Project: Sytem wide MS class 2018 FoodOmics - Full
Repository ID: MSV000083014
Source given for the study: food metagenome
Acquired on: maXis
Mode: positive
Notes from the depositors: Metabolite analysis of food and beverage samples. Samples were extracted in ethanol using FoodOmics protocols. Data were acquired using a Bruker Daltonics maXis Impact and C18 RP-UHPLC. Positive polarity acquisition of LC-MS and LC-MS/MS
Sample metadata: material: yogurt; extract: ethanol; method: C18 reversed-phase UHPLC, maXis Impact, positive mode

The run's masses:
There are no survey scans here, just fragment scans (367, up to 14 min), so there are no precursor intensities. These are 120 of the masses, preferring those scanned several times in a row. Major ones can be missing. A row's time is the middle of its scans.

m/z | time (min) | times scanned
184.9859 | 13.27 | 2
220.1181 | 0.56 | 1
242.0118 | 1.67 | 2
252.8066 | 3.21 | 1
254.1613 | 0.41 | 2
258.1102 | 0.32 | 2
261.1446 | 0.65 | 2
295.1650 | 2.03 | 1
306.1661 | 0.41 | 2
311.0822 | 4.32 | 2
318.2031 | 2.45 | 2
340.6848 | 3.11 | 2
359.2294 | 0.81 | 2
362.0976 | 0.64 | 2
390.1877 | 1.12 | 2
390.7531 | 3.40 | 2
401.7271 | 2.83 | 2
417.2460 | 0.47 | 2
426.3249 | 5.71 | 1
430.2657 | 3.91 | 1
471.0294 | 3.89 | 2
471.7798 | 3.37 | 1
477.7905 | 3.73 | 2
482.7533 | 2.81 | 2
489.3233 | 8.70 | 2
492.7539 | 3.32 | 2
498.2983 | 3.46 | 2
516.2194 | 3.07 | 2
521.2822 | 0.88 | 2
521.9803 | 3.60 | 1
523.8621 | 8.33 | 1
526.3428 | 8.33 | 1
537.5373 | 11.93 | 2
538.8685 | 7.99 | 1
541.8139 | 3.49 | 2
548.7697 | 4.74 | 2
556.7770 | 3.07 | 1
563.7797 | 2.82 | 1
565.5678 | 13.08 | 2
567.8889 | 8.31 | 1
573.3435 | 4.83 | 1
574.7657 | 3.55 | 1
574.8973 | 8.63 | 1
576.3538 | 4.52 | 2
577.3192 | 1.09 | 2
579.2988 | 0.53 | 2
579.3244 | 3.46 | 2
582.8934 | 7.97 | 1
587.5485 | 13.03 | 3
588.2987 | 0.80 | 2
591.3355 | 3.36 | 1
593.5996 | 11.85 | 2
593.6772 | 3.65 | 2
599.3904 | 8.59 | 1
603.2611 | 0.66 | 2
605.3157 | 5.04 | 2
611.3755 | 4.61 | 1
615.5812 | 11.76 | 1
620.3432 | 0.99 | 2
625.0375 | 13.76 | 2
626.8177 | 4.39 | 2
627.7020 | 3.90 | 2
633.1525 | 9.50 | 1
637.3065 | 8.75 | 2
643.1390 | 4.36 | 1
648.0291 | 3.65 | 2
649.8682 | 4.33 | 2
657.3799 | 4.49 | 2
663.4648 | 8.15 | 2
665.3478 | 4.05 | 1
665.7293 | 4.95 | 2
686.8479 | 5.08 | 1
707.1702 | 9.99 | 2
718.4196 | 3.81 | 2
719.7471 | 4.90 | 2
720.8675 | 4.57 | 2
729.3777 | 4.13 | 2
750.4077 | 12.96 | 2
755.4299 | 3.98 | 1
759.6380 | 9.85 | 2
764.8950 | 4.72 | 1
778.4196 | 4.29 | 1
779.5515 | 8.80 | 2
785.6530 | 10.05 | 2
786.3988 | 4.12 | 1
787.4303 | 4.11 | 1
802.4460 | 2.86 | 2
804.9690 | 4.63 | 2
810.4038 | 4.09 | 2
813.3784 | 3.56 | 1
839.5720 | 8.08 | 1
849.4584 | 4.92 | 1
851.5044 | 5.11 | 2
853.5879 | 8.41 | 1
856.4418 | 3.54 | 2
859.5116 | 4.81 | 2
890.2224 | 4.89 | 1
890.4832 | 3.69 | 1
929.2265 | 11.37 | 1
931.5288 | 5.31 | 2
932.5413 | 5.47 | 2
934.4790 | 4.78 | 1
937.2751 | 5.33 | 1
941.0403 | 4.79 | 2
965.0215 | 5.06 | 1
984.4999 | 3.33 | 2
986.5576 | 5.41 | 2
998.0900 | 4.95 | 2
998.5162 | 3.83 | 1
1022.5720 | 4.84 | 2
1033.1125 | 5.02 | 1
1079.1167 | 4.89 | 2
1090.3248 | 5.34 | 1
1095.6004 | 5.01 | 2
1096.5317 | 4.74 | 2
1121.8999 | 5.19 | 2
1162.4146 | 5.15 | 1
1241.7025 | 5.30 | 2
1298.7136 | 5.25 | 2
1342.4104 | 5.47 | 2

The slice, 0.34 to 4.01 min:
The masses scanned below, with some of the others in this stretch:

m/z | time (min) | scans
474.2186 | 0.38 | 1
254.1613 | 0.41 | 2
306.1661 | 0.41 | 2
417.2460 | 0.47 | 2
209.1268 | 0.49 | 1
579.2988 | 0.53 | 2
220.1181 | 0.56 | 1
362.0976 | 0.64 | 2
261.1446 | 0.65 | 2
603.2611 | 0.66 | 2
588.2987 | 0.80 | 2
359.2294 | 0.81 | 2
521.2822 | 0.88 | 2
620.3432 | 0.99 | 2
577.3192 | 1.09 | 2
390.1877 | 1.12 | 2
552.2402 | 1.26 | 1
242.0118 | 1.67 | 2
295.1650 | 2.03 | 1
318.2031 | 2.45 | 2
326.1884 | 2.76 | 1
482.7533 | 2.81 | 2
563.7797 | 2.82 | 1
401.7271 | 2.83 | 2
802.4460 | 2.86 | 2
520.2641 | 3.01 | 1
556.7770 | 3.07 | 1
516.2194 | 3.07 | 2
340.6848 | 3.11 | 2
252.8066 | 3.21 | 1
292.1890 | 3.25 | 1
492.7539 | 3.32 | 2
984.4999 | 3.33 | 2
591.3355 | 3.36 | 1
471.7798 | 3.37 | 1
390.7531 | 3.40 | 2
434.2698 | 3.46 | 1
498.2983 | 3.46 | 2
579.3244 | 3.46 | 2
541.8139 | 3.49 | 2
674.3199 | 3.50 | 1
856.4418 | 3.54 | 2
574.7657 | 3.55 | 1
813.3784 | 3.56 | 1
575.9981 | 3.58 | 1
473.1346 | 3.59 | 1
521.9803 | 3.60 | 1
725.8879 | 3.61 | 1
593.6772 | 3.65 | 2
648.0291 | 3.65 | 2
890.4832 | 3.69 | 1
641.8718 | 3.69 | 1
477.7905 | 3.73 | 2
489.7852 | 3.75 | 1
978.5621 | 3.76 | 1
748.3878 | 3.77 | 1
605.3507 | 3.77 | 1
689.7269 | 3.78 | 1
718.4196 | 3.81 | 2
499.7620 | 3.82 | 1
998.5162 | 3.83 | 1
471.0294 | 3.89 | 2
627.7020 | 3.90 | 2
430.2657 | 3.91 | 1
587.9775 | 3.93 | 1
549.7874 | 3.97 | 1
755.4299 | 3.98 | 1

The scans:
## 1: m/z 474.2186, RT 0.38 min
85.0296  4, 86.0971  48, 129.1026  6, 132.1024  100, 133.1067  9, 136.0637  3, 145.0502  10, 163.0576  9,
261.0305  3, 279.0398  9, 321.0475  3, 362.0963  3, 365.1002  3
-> Ion C19H32N5O9+, likely [M+H]+ of C19H31N5O9; structure open. This scan alone may not settle the call.
Ranked candidates for C19H31N5O9 [M+H]+: CC(C)C(N)C(=O)NC(CC(=O)O)C(=O)NCC(=O)N1CCCC1C(=O)NC(CO)C(=O)O (in silico): 0.14; other: 0.86

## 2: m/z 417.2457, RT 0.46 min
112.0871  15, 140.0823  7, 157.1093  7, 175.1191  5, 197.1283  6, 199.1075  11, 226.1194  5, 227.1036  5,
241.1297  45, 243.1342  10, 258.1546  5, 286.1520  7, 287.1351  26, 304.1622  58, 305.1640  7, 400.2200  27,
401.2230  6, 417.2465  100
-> Tentatively Arg-Glu-Ile, CCC(C)C(NC(=O)C(CCC(=O)O)NC(=O)C(N)CCCN=C(N)N)C(=O)O or a related isomer (C17H32N6O6, [M+H]+).
Ranked candidates for C17H32N6O6 [M+H]+: Arg-Glu-Ile, CCC(C)C(NC(=O)C(CCC(=O)O)NC(=O)C(N)CCCN=C(N)N)C(=O)O: 0.16; Arg-Glu-Leu, CC(C)CC(NC(=O)C(CCC(=O)O)NC(=O)C(N)CCCN=C(N)N)C(=O)O: 0.10; other: 0.74

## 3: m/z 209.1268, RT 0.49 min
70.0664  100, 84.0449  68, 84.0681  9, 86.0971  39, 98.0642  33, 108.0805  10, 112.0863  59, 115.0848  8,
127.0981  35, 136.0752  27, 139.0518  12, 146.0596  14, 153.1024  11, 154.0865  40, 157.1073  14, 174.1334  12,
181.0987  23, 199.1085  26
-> Low-mass fragments fit 108.0805 C7H10N+, 86.0971 C5H12N+, 84.0449 C4H6NO+, 70.0664 C4H8N+. Often a marker: 86.0971 (leucine or isoleucine immonium), 84.0449 (glutamate or glutamine fragment), 70.0664 (proline immonium); isomers are possible.

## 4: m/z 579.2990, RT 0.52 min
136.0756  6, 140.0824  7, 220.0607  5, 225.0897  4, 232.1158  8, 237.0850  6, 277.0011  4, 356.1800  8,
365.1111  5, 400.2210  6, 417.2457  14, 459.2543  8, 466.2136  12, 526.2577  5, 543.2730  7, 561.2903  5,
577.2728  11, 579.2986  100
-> Neutral losses: H2O to 561.2903, C6H10O5 to 417.2457.

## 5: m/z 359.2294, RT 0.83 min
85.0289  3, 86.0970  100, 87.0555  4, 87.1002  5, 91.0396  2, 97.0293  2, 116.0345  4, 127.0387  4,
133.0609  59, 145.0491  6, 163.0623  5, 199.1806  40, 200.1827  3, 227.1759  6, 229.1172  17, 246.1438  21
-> Fragment formulas: 133.0609 C4H9N2O3+, 86.0970 C5H12N+. Tentatively Ile-Leu-Asn, CCC(C)C(N)C(=O)NC(CC(C)C)C(=O)NC(CC(N)=O)C(=O)O or a related isomer (C16H30N4O5, [M+H]+).
Ranked candidates for C16H30N4O5 [M+H]+: Ile-Leu-Asn, CCC(C)C(N)C(=O)NC(CC(C)C)C(=O)NC(CC(N)=O)C(=O)O: 0.11; Leu-Leu-Asn, CC(C)CC(N)C(=O)NC(CC(C)C)C(=O)NC(CC(N)=O)C(=O)O: 0.06; Leu-Ile-Asn, CCC(C)C(NC(=O)C(N)CC(C)C)C(=O)NC(CC(N)=O)C(=O)O: 0.05; Ile-Ile-Asn, CCC(C)C(N)C(=O)NC(C(=O)NC(CC(N)=O)C(=O)O)C(C)CC: 0.05; other: 0.73

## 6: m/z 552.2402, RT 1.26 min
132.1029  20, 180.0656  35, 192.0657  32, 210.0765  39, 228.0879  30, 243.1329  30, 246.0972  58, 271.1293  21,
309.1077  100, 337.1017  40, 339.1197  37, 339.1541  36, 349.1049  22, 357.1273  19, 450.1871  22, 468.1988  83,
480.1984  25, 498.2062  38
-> Low-mass fragments fit 132.1029 C6H14NO2+.

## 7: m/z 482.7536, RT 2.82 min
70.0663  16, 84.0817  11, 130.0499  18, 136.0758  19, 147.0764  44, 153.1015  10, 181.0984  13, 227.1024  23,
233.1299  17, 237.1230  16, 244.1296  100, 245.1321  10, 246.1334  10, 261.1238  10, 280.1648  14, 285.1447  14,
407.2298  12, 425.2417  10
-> Low-mass fragments fit 147.0764 C5H11N2O3+, 130.0499 C5H8NO3+, 84.0817 C5H10N+, 70.0663 C4H8N+. Often a marker: 70.0663 (proline immonium); isomers are possible.

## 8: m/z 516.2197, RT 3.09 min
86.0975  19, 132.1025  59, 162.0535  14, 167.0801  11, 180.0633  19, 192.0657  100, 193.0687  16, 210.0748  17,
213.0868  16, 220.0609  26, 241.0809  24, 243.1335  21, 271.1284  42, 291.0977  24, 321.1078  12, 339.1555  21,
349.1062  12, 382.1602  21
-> Low-mass fragments fit 86.0975 C5H12N+. Often a marker: 86.0975 (leucine or isoleucine immonium); isomers are possible.

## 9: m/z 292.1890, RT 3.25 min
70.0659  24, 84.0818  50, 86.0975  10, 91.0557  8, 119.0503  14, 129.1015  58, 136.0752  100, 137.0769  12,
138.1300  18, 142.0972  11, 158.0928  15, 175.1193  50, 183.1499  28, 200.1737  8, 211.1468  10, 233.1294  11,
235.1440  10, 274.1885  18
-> Low-mass fragments fit 142.0972 C6H12N3O+, 86.0975 C5H12N+, 84.0818 C5H10N+, 70.0659 C4H8N+. Often a marker: 84.0818 (lysine or pipecolate immonium), 70.0659 (proline immonium); isomers are possible.

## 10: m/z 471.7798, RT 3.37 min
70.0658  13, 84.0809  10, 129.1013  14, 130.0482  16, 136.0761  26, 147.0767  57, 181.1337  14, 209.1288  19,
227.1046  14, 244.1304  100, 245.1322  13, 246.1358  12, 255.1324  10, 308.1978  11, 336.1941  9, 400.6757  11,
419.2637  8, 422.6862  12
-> Low-mass fragments fit 147.0767 C5H11N2O3+, 84.0809 C5H10N+, 70.0658 C4H8N+.

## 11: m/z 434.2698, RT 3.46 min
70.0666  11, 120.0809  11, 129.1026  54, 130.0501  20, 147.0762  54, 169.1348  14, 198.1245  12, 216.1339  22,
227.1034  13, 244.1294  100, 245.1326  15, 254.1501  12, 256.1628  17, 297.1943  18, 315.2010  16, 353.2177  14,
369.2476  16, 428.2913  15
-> Low-mass fragments fit 169.1348 C9H17N2O+, 147.0762 C5H11N2O3+, 130.0501 C5H8NO3+, 120.0809 C8H10N+.

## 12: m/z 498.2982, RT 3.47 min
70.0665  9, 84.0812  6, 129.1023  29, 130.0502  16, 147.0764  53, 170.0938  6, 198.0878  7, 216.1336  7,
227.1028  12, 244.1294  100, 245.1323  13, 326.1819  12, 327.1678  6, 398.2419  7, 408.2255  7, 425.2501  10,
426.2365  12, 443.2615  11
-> Low-mass fragments fit 147.0764 C5H11N2O3+, 130.0502 C5H8NO3+, 84.0812 C5H10N+.

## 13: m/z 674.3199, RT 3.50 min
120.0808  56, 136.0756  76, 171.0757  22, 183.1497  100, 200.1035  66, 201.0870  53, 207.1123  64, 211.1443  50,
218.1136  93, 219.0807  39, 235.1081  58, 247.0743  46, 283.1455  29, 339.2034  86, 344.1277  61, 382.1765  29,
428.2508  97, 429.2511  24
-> Low-mass fragments fit 120.0808 C8H10N+. Often a marker: 120.0808 (phenylalanine immonium); isomers are possible.

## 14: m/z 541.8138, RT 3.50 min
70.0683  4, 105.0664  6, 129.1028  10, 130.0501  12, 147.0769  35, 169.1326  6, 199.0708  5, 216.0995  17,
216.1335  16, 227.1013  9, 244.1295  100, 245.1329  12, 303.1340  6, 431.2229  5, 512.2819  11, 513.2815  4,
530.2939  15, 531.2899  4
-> Low-mass fragments fit 147.0769 C5H11N2O3+, 130.0501 C5H8NO3+.

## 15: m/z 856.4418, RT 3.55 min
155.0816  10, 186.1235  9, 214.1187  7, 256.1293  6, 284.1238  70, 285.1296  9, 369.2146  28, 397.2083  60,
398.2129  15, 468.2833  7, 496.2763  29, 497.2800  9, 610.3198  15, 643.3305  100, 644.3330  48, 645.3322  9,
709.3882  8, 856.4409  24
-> Ion C37H62N9O14+, likely [M+H]+ of C37H61N9O14; structure open. Likely class: Carboxylic acids and derivatives.
Ranked candidates for C37H61N9O14 [M+H]+: CCC(C)C(NC(=O)C(CCC(=O)O)NC(=O)CNC(=O)C1CCCN1C(=O)C(NC(=O)C(N)CC(N)=O)C(C)C)C(=O)NC(C(=O)NC(CCC(=O)O)C(=O)O)C(C)C (in silico): 0.07; CC(C)CC(NC(=O)C(CCC(=O)O)NC(=O)CNC(=O)C1CCCN1C(=O)C(NC(=O)C(N)CC(N)=O)C(C)C)C(=O)NC(C(=O)NC(CCC(=O)O)C(=O)O)C(C)C (in silico): 0.04; other: 0.89

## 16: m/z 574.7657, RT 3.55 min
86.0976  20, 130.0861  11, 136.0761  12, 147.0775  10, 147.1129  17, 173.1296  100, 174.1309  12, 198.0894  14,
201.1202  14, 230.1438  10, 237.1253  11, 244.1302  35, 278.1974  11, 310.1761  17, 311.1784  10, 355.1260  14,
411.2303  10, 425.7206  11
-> Low-mass fragments fit 147.1129 C6H15N2O2+, 86.0976 C5H12N+. Often a marker: 86.0976 (leucine or isoleucine immonium); isomers are possible.

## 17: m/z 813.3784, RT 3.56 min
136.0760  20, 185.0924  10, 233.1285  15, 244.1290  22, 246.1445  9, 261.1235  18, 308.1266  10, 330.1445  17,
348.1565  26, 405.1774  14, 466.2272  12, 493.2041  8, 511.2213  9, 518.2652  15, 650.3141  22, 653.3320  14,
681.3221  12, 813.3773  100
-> Ion C38H53N8O12+, likely [M+H]+ of C38H52N8O12; structure open.
Ranked candidates for C38H52N8O12 [M+H]+: CC(C)CC(NC(=O)CNC(=O)C(Cc1ccc(O)cc1)NC(=O)C(CO)NC(=O)C1CCCN1C(=O)C(N)Cc1ccc(O)cc1)C(=O)NC(CC(N)=O)C(=O)O: 0.41; other: 0.59

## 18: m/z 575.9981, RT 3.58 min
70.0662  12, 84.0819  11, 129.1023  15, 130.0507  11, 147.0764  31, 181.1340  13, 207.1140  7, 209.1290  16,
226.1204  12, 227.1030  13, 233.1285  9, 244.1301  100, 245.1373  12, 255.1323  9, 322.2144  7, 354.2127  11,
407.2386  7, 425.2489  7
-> Low-mass fragments fit 147.0764 C5H11N2O3+, 130.0507 C5H8NO3+, 84.0819 C5H10N+, 70.0662 C4H8N+.

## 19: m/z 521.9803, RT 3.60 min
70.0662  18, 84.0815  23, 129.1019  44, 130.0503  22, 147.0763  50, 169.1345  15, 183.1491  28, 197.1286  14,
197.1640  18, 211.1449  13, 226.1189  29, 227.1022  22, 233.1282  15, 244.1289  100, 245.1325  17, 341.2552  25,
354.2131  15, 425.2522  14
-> Low-mass fragments fit 169.1345 C9H17N2O+, 147.0763 C5H11N2O3+, 130.0503 C5H8NO3+, 84.0815 C5H10N+, 70.0662 C4H8N+. Often a marker: 84.0815 (lysine or pipecolate immonium), 70.0662 (proline immonium); isomers are possible.

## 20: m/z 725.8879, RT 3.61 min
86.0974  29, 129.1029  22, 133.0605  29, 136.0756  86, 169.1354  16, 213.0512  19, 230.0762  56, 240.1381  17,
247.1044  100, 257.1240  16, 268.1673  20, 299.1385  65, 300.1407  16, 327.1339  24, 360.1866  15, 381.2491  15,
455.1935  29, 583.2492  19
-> Low-mass fragments fit 129.1029 C6H13N2O+, 86.0974 C5H12N+. Often a marker: 86.0974 (leucine or isoleucine immonium); isomers are possible.

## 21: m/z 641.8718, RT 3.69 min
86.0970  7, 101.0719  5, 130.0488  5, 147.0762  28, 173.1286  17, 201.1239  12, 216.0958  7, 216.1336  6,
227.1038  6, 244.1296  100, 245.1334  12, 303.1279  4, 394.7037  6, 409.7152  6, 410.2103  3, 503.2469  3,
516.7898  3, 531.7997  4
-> Low-mass fragments fit 147.0762 C5H11N2O3+, 86.0970 C5H12N+.

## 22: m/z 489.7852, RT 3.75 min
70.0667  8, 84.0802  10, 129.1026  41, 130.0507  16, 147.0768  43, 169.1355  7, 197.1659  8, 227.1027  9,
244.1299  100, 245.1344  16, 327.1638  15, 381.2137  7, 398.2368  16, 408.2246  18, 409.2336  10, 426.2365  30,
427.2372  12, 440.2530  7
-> Low-mass fragments fit 147.0768 C5H11N2O3+, 130.0507 C5H8NO3+, 84.0802 C5H10N+.

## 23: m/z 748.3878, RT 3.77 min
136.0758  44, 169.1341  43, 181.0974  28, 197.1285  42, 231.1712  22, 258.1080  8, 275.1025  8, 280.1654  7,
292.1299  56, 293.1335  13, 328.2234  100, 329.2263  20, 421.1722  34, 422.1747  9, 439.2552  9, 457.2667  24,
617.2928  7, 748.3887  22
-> Tentatively CC(C)CC(NC(=O)C(NC(=O)C1CCCN1C(=O)C(CCC(=O)O)NC(=O)C(CCC(N)=O)NC(=O)C(N)Cc1ccc(O)cc1)C(C)C)C(=O)O or a related isomer (C35H53N7O11, [M+H]+). Likely class: Carboxylic acids and derivatives.

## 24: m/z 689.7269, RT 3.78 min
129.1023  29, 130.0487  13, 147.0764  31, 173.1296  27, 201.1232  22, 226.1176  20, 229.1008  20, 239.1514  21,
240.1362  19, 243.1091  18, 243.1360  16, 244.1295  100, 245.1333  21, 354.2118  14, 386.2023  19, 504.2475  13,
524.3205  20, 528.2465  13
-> Low-mass fragments fit 147.0764 C5H11N2O3+.

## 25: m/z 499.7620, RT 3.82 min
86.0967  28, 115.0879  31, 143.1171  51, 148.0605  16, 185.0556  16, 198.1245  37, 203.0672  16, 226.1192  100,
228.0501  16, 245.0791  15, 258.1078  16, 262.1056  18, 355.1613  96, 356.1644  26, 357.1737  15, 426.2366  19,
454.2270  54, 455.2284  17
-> Low-mass fragments fit 115.0879 C5H11N2O+, 86.0967 C5H12N+. Often a marker: 86.0967 (leucine or isoleucine immonium); isomers are possible.

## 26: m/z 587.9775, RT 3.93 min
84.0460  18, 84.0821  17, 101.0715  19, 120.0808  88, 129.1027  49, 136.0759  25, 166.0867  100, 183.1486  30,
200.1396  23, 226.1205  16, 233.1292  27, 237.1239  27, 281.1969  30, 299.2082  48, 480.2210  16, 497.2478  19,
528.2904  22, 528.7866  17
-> Low-mass fragments fit 120.0808 C8H10N+, 101.0715 C4H9N2O+. Often a marker: 120.0808 (phenylalanine immonium); isomers are possible.

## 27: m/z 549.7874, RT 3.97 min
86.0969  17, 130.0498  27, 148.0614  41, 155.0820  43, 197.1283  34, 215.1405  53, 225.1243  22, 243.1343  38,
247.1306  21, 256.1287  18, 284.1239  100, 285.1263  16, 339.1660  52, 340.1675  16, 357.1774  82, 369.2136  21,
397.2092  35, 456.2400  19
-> Low-mass fragments fit 130.0498 C5H8NO3+, 86.0969 C5H12N+. Often a marker: 86.0969 (leucine or isoleucine immonium); isomers are possible.

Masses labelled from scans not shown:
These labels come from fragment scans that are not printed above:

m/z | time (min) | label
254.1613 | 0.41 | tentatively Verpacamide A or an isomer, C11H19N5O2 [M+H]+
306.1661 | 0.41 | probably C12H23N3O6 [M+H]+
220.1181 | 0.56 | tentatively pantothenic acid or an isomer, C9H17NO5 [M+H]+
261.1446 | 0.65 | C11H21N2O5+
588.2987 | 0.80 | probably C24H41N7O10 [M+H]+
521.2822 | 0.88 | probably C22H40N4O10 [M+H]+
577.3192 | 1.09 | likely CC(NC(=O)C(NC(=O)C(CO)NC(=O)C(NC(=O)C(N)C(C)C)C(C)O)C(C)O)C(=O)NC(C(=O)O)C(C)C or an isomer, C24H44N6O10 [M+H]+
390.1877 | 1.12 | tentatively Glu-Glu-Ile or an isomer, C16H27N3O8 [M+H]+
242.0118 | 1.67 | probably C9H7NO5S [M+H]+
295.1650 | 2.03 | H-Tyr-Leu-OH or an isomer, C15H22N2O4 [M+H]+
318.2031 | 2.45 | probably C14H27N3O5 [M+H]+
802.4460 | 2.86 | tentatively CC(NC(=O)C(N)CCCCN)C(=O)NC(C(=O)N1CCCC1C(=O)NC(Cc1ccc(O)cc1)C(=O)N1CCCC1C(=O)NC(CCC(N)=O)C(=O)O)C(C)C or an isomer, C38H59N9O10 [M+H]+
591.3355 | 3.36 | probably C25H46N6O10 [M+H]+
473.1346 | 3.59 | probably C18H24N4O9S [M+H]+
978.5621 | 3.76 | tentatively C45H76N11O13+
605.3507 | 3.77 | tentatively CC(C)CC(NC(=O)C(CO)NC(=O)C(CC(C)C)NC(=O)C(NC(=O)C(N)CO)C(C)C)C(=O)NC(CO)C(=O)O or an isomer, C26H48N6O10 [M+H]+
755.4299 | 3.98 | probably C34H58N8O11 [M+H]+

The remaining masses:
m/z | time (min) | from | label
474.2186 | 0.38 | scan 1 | probably C19H31N5O9 [M+H]+
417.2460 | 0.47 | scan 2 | tentatively Arg-Glu-Ile or an isomer, C17H32N6O6 [M+H]+
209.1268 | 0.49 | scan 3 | unassigned
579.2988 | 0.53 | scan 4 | unassigned
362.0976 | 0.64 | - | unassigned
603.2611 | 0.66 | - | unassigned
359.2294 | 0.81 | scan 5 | tentatively Ile-Leu-Asn or an isomer, C16H30N4O5 [M+H]+
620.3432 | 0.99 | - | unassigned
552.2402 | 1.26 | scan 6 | unassigned
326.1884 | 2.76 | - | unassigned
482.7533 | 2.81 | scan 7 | unassigned
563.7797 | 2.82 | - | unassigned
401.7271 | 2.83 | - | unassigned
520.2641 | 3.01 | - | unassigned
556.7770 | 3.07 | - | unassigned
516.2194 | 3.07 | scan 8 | unassigned
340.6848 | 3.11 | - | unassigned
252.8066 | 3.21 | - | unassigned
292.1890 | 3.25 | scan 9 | unassigned
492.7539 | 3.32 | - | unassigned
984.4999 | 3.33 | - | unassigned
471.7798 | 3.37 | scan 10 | unassigned
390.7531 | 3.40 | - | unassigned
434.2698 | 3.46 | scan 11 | unassigned
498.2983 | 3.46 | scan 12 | unassigned
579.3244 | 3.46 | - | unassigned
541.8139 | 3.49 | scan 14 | unassigned
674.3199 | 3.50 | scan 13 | unassigned
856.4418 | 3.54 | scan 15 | probably C37H61N9O14 [M+H]+
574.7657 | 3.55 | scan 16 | unassigned
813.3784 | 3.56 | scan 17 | probably C38H52N8O12 [M+H]+
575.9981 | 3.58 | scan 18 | unassigned
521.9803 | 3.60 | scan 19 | unassigned
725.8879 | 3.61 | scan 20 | unassigned
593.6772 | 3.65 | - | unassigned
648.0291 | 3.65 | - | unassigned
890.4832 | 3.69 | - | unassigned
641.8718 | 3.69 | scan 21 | unassigned
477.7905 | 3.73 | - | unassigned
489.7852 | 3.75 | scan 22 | unassigned
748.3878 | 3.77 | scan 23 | tentatively CC(C)CC(NC(=O)C(NC(=O)C1CCCN1C(=O)C(CCC(=O)O)NC(=O)C(CCC(N)=O)NC(=O)C(N)Cc1ccc(O)cc1)C(C)C)C(=O)O or an isomer, C35H53N7O11 [M+H]+
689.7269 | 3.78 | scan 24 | unassigned
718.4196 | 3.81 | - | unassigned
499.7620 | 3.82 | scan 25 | unassigned
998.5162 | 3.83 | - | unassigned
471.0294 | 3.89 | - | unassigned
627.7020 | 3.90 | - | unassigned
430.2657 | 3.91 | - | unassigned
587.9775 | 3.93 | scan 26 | unassigned
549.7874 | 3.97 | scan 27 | unassigned